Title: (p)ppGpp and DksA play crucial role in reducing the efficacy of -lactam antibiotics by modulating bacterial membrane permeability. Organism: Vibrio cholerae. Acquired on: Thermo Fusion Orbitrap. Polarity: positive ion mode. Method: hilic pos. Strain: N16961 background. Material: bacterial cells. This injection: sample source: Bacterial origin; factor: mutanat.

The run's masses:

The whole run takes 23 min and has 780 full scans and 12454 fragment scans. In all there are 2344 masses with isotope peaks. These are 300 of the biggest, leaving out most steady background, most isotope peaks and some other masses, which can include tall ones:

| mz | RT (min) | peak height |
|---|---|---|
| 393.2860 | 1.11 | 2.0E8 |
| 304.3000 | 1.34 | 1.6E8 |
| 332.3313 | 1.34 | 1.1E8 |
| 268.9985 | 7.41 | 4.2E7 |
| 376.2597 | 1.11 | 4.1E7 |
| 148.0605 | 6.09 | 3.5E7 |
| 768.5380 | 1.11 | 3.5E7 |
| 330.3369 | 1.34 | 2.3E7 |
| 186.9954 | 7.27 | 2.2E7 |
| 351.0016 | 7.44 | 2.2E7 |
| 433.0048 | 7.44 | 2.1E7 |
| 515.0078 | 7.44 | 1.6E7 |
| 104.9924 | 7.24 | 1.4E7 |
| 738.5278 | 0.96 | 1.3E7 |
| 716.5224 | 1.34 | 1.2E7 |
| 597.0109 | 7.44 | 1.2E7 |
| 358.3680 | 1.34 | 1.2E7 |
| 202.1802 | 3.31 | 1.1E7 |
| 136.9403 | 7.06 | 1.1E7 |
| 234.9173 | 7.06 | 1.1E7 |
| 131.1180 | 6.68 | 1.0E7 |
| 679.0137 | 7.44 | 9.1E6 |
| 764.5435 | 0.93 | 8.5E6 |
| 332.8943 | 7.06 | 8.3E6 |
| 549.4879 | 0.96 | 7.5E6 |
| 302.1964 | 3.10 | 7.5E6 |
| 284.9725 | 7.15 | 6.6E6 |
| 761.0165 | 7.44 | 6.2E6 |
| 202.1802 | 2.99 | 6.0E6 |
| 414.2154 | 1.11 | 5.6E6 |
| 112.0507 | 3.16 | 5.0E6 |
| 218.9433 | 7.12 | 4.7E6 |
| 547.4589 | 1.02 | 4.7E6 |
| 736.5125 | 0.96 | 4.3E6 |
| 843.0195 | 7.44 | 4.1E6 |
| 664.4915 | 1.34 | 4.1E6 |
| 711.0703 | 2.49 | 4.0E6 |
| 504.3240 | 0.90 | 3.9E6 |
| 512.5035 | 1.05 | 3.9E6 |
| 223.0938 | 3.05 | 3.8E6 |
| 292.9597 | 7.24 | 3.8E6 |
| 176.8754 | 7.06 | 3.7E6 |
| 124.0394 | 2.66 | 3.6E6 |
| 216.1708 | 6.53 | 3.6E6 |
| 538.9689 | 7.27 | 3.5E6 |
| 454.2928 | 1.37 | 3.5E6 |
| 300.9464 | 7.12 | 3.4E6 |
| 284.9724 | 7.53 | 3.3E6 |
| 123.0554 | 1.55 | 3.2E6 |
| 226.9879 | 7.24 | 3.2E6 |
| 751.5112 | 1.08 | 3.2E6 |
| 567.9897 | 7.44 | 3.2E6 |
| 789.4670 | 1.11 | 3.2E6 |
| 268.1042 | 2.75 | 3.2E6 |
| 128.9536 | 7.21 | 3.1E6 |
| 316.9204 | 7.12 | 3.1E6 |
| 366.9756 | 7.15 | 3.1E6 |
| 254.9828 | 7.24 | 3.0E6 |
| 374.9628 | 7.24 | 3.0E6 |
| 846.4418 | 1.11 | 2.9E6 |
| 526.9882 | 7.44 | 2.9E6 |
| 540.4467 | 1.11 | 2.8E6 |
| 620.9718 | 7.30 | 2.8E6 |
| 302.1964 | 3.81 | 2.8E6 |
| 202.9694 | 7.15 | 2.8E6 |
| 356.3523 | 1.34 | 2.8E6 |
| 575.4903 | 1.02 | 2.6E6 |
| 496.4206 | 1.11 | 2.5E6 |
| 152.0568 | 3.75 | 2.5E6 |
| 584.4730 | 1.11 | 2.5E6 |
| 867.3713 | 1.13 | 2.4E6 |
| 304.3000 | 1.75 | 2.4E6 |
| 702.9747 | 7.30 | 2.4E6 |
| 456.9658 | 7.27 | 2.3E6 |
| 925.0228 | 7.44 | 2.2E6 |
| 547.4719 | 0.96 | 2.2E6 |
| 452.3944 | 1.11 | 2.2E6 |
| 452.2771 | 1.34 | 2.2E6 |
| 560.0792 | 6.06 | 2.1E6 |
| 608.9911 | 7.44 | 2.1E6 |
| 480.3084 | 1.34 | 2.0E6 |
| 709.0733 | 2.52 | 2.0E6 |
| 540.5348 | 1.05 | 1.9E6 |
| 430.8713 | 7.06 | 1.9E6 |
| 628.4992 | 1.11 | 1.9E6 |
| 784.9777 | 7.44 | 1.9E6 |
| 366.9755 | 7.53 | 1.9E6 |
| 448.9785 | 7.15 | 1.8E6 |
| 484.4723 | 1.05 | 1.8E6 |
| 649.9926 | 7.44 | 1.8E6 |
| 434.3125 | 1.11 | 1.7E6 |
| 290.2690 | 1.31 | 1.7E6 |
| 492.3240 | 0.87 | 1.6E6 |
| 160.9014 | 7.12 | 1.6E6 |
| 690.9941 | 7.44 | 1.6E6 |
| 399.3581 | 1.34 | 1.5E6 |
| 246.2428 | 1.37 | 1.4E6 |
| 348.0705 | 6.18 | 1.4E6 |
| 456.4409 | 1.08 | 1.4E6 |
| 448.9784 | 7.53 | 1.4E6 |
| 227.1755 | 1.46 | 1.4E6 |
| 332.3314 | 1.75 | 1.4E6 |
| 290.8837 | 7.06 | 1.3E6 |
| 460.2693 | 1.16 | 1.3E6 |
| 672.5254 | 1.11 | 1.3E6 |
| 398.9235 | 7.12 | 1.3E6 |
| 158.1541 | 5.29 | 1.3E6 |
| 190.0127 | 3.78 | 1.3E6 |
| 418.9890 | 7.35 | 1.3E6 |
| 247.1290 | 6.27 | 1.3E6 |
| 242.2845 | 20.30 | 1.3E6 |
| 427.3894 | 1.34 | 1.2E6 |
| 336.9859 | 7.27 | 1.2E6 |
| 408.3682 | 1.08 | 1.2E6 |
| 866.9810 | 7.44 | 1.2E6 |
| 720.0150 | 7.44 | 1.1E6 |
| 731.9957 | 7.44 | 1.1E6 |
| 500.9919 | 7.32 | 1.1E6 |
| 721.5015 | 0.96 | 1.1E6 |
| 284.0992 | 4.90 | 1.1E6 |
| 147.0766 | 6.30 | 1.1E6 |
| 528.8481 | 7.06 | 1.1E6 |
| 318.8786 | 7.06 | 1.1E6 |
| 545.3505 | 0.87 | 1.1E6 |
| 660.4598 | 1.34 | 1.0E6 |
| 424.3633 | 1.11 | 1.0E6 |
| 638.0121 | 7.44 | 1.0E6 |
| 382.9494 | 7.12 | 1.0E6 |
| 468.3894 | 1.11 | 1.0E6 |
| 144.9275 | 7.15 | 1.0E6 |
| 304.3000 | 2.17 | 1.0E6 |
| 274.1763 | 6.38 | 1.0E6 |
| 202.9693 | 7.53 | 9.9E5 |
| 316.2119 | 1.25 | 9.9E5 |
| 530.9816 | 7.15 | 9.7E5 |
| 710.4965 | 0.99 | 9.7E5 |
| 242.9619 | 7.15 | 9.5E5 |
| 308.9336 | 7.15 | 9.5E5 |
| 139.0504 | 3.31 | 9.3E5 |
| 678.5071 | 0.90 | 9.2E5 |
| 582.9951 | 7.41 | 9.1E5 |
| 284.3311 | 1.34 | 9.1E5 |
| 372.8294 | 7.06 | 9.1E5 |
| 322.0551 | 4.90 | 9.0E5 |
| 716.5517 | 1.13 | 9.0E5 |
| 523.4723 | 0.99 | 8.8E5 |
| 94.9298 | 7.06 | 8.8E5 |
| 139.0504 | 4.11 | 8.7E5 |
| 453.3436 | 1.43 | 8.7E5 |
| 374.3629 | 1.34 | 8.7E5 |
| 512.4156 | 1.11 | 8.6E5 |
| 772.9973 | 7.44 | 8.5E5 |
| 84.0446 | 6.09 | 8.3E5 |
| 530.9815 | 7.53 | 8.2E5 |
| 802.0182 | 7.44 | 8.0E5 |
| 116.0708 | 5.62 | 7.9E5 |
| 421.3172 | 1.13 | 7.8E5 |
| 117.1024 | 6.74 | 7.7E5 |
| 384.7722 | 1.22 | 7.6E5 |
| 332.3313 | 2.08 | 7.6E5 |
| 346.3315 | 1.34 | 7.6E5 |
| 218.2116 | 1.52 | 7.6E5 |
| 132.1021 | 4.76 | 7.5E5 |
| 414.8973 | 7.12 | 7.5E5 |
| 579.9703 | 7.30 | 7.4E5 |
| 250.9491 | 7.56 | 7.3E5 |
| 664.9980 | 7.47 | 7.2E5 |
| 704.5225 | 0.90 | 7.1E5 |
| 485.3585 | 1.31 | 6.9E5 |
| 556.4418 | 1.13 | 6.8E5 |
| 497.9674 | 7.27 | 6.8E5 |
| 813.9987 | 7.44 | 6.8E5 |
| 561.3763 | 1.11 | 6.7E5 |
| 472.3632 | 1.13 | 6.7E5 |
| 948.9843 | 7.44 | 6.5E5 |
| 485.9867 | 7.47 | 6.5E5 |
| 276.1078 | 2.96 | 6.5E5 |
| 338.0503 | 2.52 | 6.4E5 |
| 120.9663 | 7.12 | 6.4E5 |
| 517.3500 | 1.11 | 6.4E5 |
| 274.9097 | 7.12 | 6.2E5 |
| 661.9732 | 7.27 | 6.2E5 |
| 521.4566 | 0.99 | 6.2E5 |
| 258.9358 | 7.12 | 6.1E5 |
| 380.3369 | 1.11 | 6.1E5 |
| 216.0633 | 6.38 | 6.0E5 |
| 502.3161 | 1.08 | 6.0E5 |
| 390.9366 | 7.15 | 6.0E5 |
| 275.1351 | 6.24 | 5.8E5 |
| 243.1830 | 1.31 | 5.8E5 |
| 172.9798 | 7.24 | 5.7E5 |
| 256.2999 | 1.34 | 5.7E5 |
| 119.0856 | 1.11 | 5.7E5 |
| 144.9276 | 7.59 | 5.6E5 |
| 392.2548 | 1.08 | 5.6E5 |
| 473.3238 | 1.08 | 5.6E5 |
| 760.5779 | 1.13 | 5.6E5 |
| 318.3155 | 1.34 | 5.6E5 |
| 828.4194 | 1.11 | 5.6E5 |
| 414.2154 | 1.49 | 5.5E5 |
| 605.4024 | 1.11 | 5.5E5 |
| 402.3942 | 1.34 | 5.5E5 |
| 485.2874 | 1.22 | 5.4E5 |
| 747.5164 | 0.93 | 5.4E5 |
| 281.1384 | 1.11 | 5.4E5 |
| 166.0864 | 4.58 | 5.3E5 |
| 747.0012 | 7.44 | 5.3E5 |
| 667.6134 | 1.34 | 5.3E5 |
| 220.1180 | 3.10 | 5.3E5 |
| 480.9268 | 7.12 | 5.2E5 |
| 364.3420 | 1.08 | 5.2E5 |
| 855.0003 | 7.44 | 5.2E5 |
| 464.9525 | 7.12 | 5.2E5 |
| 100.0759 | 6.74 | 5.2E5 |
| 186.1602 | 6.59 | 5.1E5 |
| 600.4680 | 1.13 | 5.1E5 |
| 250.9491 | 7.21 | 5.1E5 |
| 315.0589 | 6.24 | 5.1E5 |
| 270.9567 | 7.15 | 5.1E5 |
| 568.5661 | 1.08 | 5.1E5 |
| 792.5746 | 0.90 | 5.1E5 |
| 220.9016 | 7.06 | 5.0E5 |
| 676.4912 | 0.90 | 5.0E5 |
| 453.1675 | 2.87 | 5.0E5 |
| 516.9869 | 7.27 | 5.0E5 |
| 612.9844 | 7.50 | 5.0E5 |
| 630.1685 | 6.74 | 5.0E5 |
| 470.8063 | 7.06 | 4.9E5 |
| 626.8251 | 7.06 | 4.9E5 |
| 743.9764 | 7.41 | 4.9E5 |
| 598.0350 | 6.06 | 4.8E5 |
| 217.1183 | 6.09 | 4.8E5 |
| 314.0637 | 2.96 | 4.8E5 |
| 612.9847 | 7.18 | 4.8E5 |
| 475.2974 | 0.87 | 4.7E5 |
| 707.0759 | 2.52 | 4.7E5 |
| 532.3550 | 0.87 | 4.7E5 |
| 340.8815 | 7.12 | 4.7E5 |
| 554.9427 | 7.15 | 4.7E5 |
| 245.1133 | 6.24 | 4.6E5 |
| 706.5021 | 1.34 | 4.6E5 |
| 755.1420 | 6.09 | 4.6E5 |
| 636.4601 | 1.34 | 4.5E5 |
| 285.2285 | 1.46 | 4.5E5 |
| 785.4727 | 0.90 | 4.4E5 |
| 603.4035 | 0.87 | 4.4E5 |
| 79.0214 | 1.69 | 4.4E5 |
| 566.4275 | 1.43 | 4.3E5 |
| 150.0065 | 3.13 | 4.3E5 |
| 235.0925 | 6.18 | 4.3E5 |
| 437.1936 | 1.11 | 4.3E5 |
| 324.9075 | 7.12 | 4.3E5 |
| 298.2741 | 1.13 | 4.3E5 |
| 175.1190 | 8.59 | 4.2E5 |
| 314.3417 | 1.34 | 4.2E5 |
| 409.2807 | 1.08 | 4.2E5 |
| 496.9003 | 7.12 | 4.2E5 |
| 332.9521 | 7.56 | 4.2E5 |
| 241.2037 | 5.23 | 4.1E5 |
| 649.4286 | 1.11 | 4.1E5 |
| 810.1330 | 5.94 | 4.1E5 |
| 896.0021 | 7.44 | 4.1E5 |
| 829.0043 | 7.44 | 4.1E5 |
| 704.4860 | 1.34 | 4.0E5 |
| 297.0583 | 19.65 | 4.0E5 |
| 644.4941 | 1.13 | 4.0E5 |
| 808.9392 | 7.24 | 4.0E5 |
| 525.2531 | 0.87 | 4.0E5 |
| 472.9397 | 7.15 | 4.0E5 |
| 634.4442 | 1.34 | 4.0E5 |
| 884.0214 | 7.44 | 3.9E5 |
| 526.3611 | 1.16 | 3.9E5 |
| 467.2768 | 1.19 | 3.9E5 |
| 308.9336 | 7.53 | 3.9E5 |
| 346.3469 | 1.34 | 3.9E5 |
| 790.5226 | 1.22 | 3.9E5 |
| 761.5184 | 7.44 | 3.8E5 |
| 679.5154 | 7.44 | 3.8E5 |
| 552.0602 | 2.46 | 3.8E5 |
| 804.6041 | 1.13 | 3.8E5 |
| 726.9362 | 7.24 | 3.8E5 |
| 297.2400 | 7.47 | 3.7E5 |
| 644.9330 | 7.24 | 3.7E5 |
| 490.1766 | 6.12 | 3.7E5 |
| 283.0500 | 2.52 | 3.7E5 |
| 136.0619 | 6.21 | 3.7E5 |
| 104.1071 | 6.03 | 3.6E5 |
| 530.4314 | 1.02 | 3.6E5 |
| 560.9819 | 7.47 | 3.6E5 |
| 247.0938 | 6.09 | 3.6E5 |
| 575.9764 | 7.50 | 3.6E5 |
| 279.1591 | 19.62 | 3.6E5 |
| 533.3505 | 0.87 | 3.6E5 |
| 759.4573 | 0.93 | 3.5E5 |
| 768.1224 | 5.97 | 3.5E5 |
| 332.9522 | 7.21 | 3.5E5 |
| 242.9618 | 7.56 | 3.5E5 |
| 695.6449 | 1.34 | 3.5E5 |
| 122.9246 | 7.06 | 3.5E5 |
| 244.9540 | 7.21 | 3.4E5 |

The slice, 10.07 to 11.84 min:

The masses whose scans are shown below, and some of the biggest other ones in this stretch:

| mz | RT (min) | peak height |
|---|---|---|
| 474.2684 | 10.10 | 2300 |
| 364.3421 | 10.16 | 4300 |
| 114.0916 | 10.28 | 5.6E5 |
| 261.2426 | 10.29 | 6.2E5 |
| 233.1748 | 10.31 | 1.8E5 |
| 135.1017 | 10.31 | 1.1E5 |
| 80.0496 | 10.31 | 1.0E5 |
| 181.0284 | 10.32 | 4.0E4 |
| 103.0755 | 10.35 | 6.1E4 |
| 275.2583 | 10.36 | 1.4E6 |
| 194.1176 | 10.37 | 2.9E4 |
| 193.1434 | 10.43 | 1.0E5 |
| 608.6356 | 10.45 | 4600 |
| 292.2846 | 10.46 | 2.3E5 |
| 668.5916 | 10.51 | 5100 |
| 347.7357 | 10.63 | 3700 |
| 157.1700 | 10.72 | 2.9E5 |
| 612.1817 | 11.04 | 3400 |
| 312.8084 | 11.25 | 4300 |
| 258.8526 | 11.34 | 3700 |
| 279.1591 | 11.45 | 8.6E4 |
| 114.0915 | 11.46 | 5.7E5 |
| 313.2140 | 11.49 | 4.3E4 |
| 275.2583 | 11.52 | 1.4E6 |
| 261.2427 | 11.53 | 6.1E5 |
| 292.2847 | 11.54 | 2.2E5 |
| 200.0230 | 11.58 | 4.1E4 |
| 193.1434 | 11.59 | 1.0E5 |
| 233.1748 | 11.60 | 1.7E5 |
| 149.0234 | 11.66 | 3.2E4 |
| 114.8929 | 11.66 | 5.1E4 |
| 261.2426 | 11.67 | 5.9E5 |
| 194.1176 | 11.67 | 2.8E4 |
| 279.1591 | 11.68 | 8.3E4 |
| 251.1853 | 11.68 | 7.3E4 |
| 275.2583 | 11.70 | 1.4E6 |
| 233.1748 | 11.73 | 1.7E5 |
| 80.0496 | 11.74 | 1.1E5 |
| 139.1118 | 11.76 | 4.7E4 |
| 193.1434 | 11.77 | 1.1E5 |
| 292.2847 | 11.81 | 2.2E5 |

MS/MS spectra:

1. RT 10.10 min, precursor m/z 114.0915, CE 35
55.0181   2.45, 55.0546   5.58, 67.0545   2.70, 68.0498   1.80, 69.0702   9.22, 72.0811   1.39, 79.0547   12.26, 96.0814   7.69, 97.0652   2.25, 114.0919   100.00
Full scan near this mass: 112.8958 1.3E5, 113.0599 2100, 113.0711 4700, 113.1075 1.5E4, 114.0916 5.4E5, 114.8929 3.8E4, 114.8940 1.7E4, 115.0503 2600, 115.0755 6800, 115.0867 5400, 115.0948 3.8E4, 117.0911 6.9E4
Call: Composition C6H12NO+; not identified further. Confidence 1.00.
Peaks: 55.0181 C3H3O+ | 55.0546 C4H7+ | 67.0545 C5H7+ | 68.0498 C4H6N+ | 69.0702 C5H9+ | 72.0811 C4H10N+ | 79.0547 C6H7+ | 96.0814 C6H10N+ | 97.0652 C6H9O+ | 114.0919 precursor

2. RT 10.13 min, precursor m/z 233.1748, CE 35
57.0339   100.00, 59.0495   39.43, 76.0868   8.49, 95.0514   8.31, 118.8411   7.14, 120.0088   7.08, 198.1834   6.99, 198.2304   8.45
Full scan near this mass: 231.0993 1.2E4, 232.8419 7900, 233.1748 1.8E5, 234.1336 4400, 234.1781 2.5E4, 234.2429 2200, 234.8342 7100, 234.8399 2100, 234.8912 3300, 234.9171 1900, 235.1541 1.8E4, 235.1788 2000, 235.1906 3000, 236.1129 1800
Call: Ion formula probably C12H25O4+. Confidence 0.87.
Peaks: 57.0339 C3H5O+ | 59.0495 C3H7O+
Candidates, with the chance of each: Tetrapropylene glycol, CC(O)COC(C)COC(C)COC(C)CO as [M+H-H2O]+ 0.04 | 3-[3-(3-prop-2-enoxypropoxy)propoxy]propan-1-ol, C=CCOCCCOCCCOCCCO as [M+H]+ 0.03 | CC=COC(C)COCC(C)OCC(C)O as [M+H]+ (in silico) 0.03 | none of these 0.90

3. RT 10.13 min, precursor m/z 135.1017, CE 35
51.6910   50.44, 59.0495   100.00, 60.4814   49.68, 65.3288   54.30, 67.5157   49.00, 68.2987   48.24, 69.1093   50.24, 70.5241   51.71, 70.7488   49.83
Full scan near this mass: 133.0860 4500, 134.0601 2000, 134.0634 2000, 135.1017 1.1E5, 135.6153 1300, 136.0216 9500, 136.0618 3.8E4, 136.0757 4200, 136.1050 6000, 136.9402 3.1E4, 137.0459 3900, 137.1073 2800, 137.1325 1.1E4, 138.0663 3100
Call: Composition C6H15O3+; not identified further. A better scan would help confirm this. Much of the strong signal is not assigned to this ion.

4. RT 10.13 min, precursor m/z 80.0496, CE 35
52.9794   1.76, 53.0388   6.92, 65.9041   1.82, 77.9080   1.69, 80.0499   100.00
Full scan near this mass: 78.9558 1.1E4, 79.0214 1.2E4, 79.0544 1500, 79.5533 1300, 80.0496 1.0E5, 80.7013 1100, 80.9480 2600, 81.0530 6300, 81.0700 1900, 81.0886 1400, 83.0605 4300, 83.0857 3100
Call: Composition C5H6N+; not identified further. Confidence 1.00.
Peaks: 53.0388 C4H5+ | 80.0499 precursor

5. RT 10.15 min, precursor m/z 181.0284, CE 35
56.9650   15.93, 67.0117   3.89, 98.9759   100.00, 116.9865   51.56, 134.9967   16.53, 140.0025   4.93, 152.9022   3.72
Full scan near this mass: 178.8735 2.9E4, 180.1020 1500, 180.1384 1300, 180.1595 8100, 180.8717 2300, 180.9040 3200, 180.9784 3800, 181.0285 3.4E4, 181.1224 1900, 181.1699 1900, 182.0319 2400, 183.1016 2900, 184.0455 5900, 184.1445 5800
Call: Reads as inorganic or metal-containing ion. Confidence 0.80.

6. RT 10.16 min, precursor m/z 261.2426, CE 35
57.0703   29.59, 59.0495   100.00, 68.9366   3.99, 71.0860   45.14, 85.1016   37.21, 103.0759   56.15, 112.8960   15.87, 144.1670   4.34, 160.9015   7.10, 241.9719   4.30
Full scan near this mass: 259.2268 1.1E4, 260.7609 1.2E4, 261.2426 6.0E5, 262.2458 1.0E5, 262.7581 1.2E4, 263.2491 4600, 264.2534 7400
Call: Ion C15H33O3+, likely [M+H]+ of C15H32O3; structure open. Confidence 0.97. Class: Organooxygen compounds.
Peaks: 57.0703 C4H9+ | 59.0495 C3H7O+ | 71.0860 C5H11+ | 85.1016 C6H13+ | 103.0759 C5H11O2+
Candidates for C15H32O3 [M+H]+, with the chance of each: 1-[2-(2-methoxyethoxy)ethoxy]decane, CCCCCCCCCCOCCOCCOC 0.45 | none of these 0.55

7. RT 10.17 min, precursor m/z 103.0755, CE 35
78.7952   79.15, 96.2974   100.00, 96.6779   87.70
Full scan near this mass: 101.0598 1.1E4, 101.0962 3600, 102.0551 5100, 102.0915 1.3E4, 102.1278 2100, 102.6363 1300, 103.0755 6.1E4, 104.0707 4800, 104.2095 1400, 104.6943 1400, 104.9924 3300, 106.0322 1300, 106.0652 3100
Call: Composition C5H11O2+; not identified further. A better scan would help confirm this. Much of the strong signal is not assigned to this ion.

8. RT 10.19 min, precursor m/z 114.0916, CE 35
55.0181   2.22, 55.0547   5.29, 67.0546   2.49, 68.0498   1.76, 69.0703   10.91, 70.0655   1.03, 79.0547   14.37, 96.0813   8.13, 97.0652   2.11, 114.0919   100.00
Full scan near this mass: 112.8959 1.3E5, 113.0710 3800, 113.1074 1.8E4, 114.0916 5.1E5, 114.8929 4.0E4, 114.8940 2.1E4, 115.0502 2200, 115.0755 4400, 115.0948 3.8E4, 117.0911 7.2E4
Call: Composition C6H12NO+; not identified further. Confidence 1.00.
Peaks: 55.0181 C3H3O+ | 55.0547 C4H7+ | 67.0546 C5H7+ | 68.0498 C4H6N+ | 69.0703 C5H9+ | 70.0655 C4H8N+ | 79.0547 C6H7+ | 96.0813 C6H10N+ | 97.0652 C6H9O+ | 114.0919 precursor

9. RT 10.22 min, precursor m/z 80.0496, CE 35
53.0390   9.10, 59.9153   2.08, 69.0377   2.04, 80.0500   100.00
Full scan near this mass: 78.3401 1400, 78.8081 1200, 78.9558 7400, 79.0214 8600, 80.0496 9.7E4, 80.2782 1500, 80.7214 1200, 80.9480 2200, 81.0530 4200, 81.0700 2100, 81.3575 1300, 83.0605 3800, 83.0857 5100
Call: Composition C5H6N+; not identified further. Confidence 1.00.
Peaks: 53.0390 C4H5+ | 80.0500 precursor

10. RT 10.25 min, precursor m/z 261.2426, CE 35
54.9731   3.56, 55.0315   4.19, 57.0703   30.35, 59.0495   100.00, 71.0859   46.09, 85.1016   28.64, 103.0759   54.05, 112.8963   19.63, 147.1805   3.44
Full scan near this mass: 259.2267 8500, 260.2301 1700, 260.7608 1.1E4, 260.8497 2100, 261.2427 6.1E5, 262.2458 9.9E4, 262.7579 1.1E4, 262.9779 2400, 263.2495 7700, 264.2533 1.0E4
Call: Ion C15H33O3+, likely [M+H]+ of C15H32O3; structure open. Confidence 0.97. Class: Organooxygen compounds.
Peaks: 57.0703 C4H9+ | 59.0495 C3H7O+ | 71.0859 C5H11+ | 85.1016 C6H13+ | 103.0759 C5H11O2+
Candidates for C15H32O3 [M+H]+, with the chance of each: 1-[2-(2-methoxyethoxy)ethoxy]decane, CCCCCCCCCCOCCOCCOC 0.45 | none of these 0.55

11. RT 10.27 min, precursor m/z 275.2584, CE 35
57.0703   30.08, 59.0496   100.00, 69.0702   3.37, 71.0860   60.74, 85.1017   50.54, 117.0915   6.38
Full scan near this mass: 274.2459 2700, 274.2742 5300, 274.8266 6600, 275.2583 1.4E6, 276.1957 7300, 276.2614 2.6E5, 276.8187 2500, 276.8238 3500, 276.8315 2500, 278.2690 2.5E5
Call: Ion C16H35O3+, likely [M+H]+ of C16H34O3; structure open. Confidence 0.99.
Peaks: 57.0703 C4H9+ | 59.0496 C3H7O+ | 71.0860 C5H11+ | 85.1017 C6H13+ | 117.0915 C6H13O2+
Candidates for C16H34O3 [M+H]+, with the chance of each: 1-(1-decoxypropan-2-yloxy)propan-2-ol, CCCCCCCCCCOCC(C)OCC(C)O 0.11 | CC(C)CCCC(C)CCOCC(C)OCC(C)O (in silico) 0.08 | none of these 0.81

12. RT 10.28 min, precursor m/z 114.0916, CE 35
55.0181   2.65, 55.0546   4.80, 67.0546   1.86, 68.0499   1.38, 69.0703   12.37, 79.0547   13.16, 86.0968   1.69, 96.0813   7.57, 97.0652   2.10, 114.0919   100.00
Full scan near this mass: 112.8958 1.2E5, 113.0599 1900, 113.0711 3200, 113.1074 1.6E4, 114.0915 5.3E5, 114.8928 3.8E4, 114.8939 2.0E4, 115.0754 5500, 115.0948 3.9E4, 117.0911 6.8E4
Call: Composition C6H12NO+; not identified further. Confidence 1.00.
Peaks: 55.0181 C3H3O+ | 55.0546 C4H7+ | 67.0546 C5H7+ | 68.0499 C4H6N+ | 69.0703 C5H9+ | 79.0547 C6H7+ | 86.0968 C5H12N+ | 96.0813 C6H10N+ | 97.0652 C6H9O+ | 114.0919 precursor

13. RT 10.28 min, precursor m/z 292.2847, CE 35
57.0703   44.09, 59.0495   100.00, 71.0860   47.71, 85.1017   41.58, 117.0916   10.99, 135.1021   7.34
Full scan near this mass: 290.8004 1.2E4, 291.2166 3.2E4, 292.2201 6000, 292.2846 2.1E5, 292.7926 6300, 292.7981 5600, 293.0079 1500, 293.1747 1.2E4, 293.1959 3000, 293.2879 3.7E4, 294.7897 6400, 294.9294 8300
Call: Ion C16H38NO3+, likely [M+NH4]+ of C16H34O3; structure open. Confidence 0.95.
Peaks: 57.0703 C4H9+ | 59.0495 C3H7O+ | 71.0860 C5H11+ | 85.1017 C6H13+ | 117.0916 C6H13O2+ | 135.1021 C6H15O3+

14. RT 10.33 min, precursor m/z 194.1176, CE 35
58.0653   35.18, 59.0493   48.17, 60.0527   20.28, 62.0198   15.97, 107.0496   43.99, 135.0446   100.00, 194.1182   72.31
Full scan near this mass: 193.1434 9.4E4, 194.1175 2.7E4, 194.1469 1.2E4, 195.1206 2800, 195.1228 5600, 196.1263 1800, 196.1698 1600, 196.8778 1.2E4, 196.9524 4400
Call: Composition C11H16NO2+; not identified further. Confidence 1.00.
Peaks: 58.0653 C3H8N+ | 59.0493 C3H7O+ | 107.0496 C7H7O+ | 135.0446 C8H7O2+ | 194.1182 precursor
Candidates for C11H16NO2 [M]+, with the chance of each: (4-carboxyphenyl)methyl-trimethylazanium, C[N+](C)(C)Cc1ccc(C(=O)O)cc1 0.36 | none of these 0.64

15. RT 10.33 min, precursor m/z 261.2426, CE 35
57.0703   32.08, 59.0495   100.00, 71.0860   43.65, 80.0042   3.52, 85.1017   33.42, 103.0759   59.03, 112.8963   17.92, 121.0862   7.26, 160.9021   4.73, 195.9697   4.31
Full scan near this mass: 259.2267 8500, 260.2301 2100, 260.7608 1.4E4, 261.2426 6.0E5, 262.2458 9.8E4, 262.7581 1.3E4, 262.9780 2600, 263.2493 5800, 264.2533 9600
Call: Ion C15H33O3+, likely [M+H]+ of C15H32O3; structure open. Confidence 0.97. Class: Organooxygen compounds.
Peaks: 57.0703 C4H9+ | 59.0495 C3H7O+ | 71.0860 C5H11+ | 85.1017 C6H13+ | 103.0759 C5H11O2+ | 121.0862 C5H13O3+
Candidates for C15H32O3 [M+H]+, with the chance of each: 1-[2-(2-methoxyethoxy)ethoxy]decane, CCCCCCCCCCOCCOCCOC 0.45 | none of these 0.55

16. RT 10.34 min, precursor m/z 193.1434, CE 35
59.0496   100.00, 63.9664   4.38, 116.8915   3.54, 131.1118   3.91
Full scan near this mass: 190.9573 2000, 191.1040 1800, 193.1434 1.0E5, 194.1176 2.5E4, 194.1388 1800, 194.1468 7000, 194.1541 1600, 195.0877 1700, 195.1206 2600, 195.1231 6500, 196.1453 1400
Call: Composition C9H21O4+; not identified further. Confidence 0.97.
Peaks: 59.0496 C3H7O+

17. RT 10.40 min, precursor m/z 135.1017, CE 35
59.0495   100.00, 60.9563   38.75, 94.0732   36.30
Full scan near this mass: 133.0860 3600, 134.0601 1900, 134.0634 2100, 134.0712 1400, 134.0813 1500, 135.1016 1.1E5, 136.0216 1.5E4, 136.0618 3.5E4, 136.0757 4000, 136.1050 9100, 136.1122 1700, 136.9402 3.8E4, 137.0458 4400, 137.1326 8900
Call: Composition C6H15O3+; not identified further. Confidence 1.00.
Peaks: 59.0495 C3H7O+

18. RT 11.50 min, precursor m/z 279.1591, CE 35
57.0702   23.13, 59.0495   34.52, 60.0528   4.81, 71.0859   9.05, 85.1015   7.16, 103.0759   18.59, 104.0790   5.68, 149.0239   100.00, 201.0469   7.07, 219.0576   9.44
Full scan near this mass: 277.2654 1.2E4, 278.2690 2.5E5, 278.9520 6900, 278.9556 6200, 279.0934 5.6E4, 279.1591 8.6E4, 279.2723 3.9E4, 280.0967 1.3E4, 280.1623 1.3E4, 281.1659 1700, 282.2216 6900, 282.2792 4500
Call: Composition C16H23O4+; not identified further. Confidence 1.00. Class: Benzene and substituted derivatives.
Peaks: 57.0702 C4H9+ | 59.0495 C3H7O+ | 71.0859 C5H11+ | 85.1015 C6H13+ | 103.0759 C5H11O2+ | 149.0239 C8H5O3+
Candidates for C16H22O4 [M+H]+, with the chance of each: Octyl hydrogen phthalate, CCCCCCCCOC(=O)c1ccccc1C(=O)O 0.15 | Diisobutyl phthalate, CC(C)COC(=O)c1ccccc1C(=O)OCC(C)C 0.05 | Dibutyl phthalate, CCCCOC(=O)c1ccccc1C(=O)OCCCC 0.04 | none of these 0.76

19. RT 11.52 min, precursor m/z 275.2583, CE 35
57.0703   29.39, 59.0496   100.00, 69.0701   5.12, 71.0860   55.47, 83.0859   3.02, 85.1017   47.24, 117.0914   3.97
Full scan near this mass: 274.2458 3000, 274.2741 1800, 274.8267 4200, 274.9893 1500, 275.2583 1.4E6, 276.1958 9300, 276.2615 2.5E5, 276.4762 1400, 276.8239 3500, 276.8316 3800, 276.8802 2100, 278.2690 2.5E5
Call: Ion C16H35O3+, likely [M+H]+ of C16H34O3; structure open. Confidence 0.99.
Peaks: 57.0703 C4H9+ | 59.0496 C3H7O+ | 69.0701 C5H9+ | 71.0860 C5H11+ | 85.1017 C6H13+
Candidates for C16H34O3 [M+H]+, with the chance of each: 1-(1-decoxypropan-2-yloxy)propan-2-ol, CCCCCCCCCCOCC(C)OCC(C)O 0.11 | CC(C)CCCC(C)CCOCC(C)OCC(C)O (in silico) 0.08 | none of these 0.81

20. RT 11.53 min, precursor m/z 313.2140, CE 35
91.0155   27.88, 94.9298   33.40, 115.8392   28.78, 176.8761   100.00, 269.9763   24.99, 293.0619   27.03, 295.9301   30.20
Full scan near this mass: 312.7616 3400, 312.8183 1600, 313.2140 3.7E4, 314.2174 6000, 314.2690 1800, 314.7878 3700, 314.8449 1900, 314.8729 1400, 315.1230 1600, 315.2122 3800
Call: Composition C16H34KO3+; not identified further. Another ion of the same compound would help confirm this. Much of the strong signal is not assigned to this ion.

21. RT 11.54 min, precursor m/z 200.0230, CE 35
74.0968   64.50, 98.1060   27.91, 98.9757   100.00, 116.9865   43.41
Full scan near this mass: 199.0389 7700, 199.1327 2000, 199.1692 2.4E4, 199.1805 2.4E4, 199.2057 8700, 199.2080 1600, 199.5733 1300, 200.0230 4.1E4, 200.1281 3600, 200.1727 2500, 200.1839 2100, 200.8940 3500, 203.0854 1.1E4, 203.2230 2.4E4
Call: Reads as inorganic or metal-containing ion. A better scan would help confirm this. Confidence 0.78.

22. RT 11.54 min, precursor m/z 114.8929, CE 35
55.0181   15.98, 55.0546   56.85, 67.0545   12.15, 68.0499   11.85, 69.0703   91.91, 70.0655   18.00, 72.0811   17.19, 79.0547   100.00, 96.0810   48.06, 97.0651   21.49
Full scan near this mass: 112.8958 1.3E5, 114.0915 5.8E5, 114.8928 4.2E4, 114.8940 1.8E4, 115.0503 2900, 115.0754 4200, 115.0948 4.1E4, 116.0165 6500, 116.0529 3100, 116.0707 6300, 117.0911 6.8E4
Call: Formula: undetermined. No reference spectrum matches. The spectrum may be mixed.

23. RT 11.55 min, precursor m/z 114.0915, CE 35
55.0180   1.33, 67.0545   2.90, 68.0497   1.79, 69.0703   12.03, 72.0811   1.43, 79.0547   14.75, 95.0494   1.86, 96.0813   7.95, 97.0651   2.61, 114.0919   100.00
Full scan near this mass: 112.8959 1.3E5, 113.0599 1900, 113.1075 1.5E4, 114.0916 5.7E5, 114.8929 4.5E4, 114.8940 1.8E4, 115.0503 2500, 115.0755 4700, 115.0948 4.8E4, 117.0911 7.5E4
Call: Composition C6H12NO+; not identified further. Confidence 1.00.
Peaks: 55.0180 C3H3O+ | 67.0545 C5H7+ | 68.0497 C4H6N+ | 69.0703 C5H9+ | 72.0811 C4H10N+ | 79.0547 C6H7+ | 96.0813 C6H10N+ | 97.0651 C6H9O+ | 114.0919 precursor

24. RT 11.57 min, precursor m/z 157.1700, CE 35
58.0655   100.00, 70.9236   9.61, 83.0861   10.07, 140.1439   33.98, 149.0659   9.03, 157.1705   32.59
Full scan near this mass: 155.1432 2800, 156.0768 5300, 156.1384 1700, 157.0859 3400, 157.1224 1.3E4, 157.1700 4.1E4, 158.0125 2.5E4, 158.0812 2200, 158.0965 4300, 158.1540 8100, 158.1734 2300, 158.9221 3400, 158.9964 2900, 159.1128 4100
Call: Ion C9H21N2+, likely [M+H]+ of C9H20N2; structure open. Confidence 0.84.
Peaks: 58.0655 C3H8N+ | 83.0861 C6H11+ | 140.1439 C9H18N+ | 157.1705 precursor

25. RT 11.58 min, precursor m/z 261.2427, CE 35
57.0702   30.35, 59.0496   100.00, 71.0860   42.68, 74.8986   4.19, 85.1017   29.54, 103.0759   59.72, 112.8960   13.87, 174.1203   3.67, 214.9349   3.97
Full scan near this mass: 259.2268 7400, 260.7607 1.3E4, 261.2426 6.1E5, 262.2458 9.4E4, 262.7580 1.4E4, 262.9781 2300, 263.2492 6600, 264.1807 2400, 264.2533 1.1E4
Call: Ion C15H33O3+, likely [M+H]+ of C15H32O3; structure open. Confidence 0.97. Class: Organooxygen compounds.
Peaks: 57.0702 C4H9+ | 59.0496 C3H7O+ | 71.0860 C5H11+ | 85.1017 C6H13+ | 103.0759 C5H11O2+
Candidates for C15H32O3 [M+H]+, with the chance of each: 1-[2-(2-methoxyethoxy)ethoxy]decane, CCCCCCCCCCOCCOCCOC 0.45 | none of these 0.55

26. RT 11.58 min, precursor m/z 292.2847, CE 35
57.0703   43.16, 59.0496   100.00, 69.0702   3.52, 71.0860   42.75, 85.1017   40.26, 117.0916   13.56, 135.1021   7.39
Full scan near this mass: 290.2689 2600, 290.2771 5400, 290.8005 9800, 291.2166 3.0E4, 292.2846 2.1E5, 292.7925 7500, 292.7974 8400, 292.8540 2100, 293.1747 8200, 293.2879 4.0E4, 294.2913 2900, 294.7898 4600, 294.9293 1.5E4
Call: Ion C16H38NO3+, likely [M+NH4]+ of C16H34O3; structure open. Confidence 0.95.
Peaks: 57.0703 C4H9+ | 59.0496 C3H7O+ | 71.0860 C5H11+ | 85.1017 C6H13+ | 117.0916 C6H13O2+ | 135.1021 C6H15O3+

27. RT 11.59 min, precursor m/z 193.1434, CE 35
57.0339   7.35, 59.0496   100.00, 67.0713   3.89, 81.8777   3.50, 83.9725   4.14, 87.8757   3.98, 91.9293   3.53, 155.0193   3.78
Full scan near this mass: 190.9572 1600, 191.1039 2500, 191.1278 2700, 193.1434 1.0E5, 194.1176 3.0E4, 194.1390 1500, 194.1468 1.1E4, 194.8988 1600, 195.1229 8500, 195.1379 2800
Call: Ion C9H21O4+, likely [M+H]+ of C9H20O4; structure open. Confidence 0.96. Class: Organooxygen compounds.
Peaks: 57.0339 C3H5O+ | 59.0496 C3H7O+
Candidates for C9H20O4 [M+H]+, with the chance of each: 2-[2-(2-hydroxypropoxy)propoxy]propan-1-ol, CC(O)COC(C)COC(C)CO 0.19 | 1-[2-(2-hydroxypropoxy)propoxy]propan-2-ol, CC(O)COCC(C)OCC(C)O 0.10 | 3-[3-(3-hydroxypropoxy)propoxy]propan-1-ol, OCCCOCCCOCCCO 0.07 | none of these 0.64

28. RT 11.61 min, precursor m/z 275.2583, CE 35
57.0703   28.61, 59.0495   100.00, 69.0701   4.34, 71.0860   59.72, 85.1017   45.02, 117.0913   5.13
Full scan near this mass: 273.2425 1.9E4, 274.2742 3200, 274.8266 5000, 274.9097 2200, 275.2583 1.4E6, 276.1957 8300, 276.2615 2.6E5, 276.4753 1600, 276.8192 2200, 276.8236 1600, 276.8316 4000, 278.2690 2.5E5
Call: Ion C16H35O3+, likely [M+H]+ of C16H34O3; structure open. Confidence 0.99.
Peaks: 57.0703 C4H9+ | 59.0495 C3H7O+ | 69.0701 C5H9+ | 71.0860 C5H11+ | 85.1017 C6H13+ | 117.0913 C6H13O2+
Candidates for C16H34O3 [M+H]+, with the chance of each: 1-(1-decoxypropan-2-yloxy)propan-2-ol, CCCCCCCCCCOCC(C)OCC(C)O 0.11 | CC(C)CCCC(C)CCOCC(C)OCC(C)O (in silico) 0.08 | none of these 0.81

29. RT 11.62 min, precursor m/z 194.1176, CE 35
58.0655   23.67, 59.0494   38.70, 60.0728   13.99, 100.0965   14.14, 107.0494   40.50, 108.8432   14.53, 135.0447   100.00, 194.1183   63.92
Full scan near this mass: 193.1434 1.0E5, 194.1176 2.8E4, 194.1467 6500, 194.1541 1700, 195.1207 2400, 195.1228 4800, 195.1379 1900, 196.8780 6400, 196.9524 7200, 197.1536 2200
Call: Composition C11H16NO2+; not identified further. Confidence 1.00.
Peaks: 58.0655 C3H8N+ | 59.0494 C3H7O+ | 107.0494 C7H7O+ | 135.0447 C8H7O2+ | 194.1183 precursor
Candidates for C11H16NO2 [M]+, with the chance of each: (4-carboxyphenyl)methyl-trimethylazanium, C[N+](C)(C)Cc1ccc(C(=O)O)cc1 0.33 | none of these 0.67

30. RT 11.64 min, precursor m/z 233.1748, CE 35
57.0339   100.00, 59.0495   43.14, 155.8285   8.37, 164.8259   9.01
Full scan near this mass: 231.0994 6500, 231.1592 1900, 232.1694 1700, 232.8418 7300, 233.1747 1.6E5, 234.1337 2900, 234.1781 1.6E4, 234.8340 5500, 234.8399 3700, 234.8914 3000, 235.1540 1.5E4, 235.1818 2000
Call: Composition C12H25O4+; not identified further. Confidence 0.96.
Peaks: 57.0339 C3H5O+ | 59.0495 C3H7O+
Candidates, with the chance of each: 3-[3-(3-prop-2-enoxypropoxy)propoxy]propan-1-ol, C=CCOCCCOCCCOCCCO as [M+H]+ 0.10 | Tetrapropylene glycol, CC(O)COC(C)COC(C)COC(C)CO as [M+H-H2O]+ 0.05 | none of these 0.85

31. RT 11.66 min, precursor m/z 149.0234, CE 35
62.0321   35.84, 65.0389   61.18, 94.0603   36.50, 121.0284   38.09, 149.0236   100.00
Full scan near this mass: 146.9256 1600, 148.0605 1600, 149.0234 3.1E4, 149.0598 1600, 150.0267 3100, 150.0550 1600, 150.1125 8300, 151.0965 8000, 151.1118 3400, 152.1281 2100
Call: Composition C8H5O3+; not identified further. Confidence 1.00.
Peaks: 65.0389 C5H5+ | 121.0284 C7H5O2+ | 149.0236 precursor

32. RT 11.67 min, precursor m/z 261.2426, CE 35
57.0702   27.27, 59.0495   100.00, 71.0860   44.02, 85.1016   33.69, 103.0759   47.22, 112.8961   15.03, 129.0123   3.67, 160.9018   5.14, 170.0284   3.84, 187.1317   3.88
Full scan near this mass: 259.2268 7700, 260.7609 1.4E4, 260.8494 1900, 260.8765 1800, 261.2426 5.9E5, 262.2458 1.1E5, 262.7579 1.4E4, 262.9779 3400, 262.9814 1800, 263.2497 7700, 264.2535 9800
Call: Ion C15H33O3+, likely [M+H]+ of C15H32O3; structure open. Confidence 0.97. Class: Organooxygen compounds.
Peaks: 57.0702 C4H9+ | 59.0495 C3H7O+ | 71.0860 C5H11+ | 85.1016 C6H13+ | 103.0759 C5H11O2+
Candidates for C15H32O3 [M+H]+, with the chance of each: 1-[2-(2-methoxyethoxy)ethoxy]decane, CCCCCCCCCCOCCOCCOC 0.45 | none of these 0.55

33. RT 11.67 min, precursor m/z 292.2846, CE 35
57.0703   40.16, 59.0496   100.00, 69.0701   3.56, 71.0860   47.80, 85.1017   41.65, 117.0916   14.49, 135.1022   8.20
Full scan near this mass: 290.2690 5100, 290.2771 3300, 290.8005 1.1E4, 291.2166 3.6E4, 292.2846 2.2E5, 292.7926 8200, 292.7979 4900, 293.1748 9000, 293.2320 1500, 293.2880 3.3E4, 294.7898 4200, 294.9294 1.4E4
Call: Ion C16H38NO3+, likely [M+NH4]+ of C16H34O3; structure open. Confidence 0.95.
Peaks: 57.0703 C4H9+ | 59.0496 C3H7O+ | 71.0860 C5H11+ | 85.1017 C6H13+ | 117.0916 C6H13O2+ | 135.1022 C6H15O3+

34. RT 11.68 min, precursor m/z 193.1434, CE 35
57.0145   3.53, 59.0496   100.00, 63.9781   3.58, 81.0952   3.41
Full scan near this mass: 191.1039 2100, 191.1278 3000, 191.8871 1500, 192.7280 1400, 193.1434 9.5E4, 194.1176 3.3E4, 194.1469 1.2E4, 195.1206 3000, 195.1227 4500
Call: Composition C9H21O4+; not identified further. Confidence 0.93.
Peaks: 59.0496 C3H7O+

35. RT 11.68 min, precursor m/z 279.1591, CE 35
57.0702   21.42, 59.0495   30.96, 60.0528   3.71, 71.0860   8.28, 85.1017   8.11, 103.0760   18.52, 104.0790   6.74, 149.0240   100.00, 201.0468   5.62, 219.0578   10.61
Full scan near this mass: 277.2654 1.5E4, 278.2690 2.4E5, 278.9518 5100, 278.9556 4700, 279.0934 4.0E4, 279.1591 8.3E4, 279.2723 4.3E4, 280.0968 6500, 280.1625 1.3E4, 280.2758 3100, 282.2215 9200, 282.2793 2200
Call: Composition C16H23O4+; not identified further. Confidence 1.00. Class: Benzene and substituted derivatives.
Peaks: 57.0702 C4H9+ | 59.0495 C3H7O+ | 71.0860 C5H11+ | 85.1017 C6H13+ | 103.0760 C5H11O2+ | 149.0240 C8H5O3+
Candidates for C16H22O4 [M+H]+, with the chance of each: Octyl hydrogen phthalate, CCCCCCCCOC(=O)c1ccccc1C(=O)O 0.16 | Diisobutyl phthalate, CC(C)COC(=O)c1ccccc1C(=O)OCC(C)C 0.07 | Dibutyl phthalate, CCCCOC(=O)c1ccccc1C(=O)OCCCC 0.06 | none of these 0.71

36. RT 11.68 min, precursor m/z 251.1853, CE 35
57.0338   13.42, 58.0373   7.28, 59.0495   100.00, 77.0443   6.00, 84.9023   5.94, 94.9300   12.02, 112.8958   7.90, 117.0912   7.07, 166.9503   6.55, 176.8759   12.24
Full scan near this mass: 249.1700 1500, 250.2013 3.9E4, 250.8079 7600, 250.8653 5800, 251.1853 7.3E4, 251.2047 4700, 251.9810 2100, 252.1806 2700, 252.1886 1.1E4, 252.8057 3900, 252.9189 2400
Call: Composition C12H27O5+; not identified further. Another ion of the same compound would help confirm this. Confidence 0.95.
Peaks: 57.0338 C3H5O+ | 59.0495 C3H7O+ | 117.0912 C6H13O2+

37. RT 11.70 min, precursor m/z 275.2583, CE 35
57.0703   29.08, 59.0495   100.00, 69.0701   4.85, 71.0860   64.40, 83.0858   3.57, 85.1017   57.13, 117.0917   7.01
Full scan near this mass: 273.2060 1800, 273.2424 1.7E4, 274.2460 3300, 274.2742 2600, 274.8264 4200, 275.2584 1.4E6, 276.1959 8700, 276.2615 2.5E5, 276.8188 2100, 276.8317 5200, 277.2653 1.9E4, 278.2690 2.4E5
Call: Ion C16H35O3+, likely [M+H]+ of C16H34O3; structure open. Confidence 0.99.
Peaks: 57.0703 C4H9+ | 59.0495 C3H7O+ | 69.0701 C5H9+ | 71.0860 C5H11+ | 85.1017 C6H13+ | 117.0917 C6H13O2+
Candidates for C16H34O3 [M+H]+, with the chance of each: 1-(1-decoxypropan-2-yloxy)propan-2-ol, CCCCCCCCCCOCC(C)OCC(C)O 0.11 | CC(C)CCCC(C)CCOCC(C)OCC(C)O (in silico) 0.08 | none of these 0.81

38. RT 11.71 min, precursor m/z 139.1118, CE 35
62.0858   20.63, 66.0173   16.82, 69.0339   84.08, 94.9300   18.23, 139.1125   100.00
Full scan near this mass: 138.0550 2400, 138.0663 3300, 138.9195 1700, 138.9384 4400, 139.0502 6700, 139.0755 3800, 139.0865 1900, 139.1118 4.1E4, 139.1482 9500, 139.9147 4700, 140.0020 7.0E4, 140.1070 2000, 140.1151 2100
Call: Composition C9H15O+; not identified further. Confidence 0.96.
Peaks: 69.0339 C4H5O+ | 139.1125 precursor
Candidates for C9H14O [M+H]+, with the chance of each: Isophorone, CC1=CC(=O)CC(C)(C)C1 0.35 | none of these 0.65

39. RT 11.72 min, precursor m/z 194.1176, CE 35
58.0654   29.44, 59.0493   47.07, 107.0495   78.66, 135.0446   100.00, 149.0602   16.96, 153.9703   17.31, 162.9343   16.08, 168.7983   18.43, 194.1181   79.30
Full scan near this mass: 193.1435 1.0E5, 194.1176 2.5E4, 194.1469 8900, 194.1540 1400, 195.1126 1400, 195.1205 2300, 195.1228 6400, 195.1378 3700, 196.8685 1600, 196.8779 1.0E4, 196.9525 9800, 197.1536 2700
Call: Composition C11H16NO2+; not identified further. Confidence 1.00.
Peaks: 58.0654 C3H8N+ | 59.0493 C3H7O+ | 107.0495 C7H7O+ | 135.0446 C8H7O2+ | 149.0602 C9H9O2+ | 194.1181 precursor
Candidates for C11H16NO2 [M]+, with the chance of each: (4-carboxyphenyl)methyl-trimethylazanium, C[N+](C)(C)Cc1ccc(C(=O)O)cc1 0.33 | none of these 0.67

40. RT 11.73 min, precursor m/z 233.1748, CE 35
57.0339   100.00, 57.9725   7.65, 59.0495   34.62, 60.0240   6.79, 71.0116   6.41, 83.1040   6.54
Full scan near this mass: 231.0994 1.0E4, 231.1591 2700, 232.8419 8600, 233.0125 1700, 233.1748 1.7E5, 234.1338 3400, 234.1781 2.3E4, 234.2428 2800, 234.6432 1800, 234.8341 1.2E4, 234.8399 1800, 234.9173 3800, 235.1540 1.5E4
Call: Composition C12H25O4+; not identified further. Confidence 0.97.
Peaks: 57.0339 C3H5O+ | 59.0495 C3H7O+

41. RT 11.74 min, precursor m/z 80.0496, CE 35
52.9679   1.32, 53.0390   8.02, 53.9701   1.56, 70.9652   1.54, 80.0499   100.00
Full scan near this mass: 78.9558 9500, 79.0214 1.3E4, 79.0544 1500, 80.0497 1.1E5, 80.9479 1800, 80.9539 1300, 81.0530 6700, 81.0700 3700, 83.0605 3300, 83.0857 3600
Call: Composition C5H6N+; not identified further. Confidence 1.00.
Peaks: 53.0390 C4H5+ | 80.0499 precursor

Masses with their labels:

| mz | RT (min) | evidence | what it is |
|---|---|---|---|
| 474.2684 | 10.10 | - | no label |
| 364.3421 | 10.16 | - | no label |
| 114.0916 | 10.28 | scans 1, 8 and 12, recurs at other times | C6H12NO+ (perhaps background, or a peak's tail) |
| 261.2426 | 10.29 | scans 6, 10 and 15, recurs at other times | probably C15H32O3 [M+H]+ (perhaps background, or a peak's tail) |
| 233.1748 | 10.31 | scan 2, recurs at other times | tentatively C12H25O4+ (perhaps background, or a peak's tail) |
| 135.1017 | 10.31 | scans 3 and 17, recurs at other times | probably C6H15O3+ (the spectrum may be mixed) (perhaps background, or a peak's tail) |
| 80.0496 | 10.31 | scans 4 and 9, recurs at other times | C5H6N+ (perhaps background, or a peak's tail) |
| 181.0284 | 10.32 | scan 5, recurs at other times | probably an inorganic or metal-containing ion (perhaps background, or a peak's tail) |
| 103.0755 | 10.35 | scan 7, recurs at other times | probably C5H11O2+ (the spectrum may be mixed) (perhaps background, or a peak's tail) |
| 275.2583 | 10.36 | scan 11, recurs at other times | probably C16H34O3 [M+H]+ (perhaps background, or a peak's tail) |
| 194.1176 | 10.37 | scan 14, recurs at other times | C11H16NO2+ (perhaps background, or a peak's tail) |
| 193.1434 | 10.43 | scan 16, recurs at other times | C9H21O4+ (perhaps background, or a peak's tail) |
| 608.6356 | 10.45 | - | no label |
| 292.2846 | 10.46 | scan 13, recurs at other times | probably C16H34O3 [M+NH4]+ (perhaps background, or a peak's tail) |
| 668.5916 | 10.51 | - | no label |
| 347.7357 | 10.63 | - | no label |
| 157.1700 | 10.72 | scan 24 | probably C9H20N2 [M+H]+ |
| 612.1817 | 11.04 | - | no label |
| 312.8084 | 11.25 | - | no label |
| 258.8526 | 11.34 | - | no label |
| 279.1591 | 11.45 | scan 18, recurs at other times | C16H23O4+ (perhaps background, or a peak's tail) |
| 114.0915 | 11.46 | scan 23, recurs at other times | C6H12NO+ (perhaps background, or a peak's tail) |
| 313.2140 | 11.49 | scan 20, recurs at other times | probably C16H34KO3+ (the spectrum may be mixed) (perhaps background, or a peak's tail) |
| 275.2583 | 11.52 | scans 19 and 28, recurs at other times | probably C16H34O3 [M+H]+ (perhaps background, or a peak's tail) |
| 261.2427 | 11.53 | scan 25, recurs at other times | probably C15H32O3 [M+H]+ (perhaps background, or a peak's tail) |
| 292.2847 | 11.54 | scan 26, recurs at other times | probably C16H34O3 [M+NH4]+ (perhaps background, or a peak's tail) |
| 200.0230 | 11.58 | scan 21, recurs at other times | probably an inorganic or metal-containing ion (perhaps background, or a peak's tail) |
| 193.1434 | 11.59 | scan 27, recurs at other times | probably C9H20O4 [M+H]+ (perhaps background, or a peak's tail) |
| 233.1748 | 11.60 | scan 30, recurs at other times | C12H25O4+ (perhaps background, or a peak's tail) |
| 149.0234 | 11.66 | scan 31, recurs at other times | C8H5O3+ (perhaps background, or a peak's tail) |
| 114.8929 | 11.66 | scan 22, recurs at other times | no label (perhaps background, or a peak's tail) |
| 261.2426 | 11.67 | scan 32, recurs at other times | probably C15H32O3 [M+H]+ (perhaps background, or a peak's tail) |
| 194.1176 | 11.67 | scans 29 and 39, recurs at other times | C11H16NO2+ (perhaps background, or a peak's tail) |
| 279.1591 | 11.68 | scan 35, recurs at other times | C16H23O4+ (perhaps background, or a peak's tail) |
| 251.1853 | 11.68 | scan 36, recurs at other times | probably C12H27O5+ (perhaps background, or a peak's tail) |
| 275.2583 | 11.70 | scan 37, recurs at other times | probably C16H34O3 [M+H]+ (perhaps background, or a peak's tail) |
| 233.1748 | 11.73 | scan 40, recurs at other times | C12H25O4+ (perhaps background, or a peak's tail) |
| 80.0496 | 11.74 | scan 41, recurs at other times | C5H6N+ (perhaps background, or a peak's tail) |
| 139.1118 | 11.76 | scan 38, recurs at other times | C9H15O+ (perhaps background, or a peak's tail) |
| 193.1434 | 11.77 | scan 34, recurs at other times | C9H21O4+ (perhaps background, or a peak's tail) |
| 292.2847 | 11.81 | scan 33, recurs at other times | probably C16H34O3 [M+NH4]+ (perhaps background, or a peak's tail) |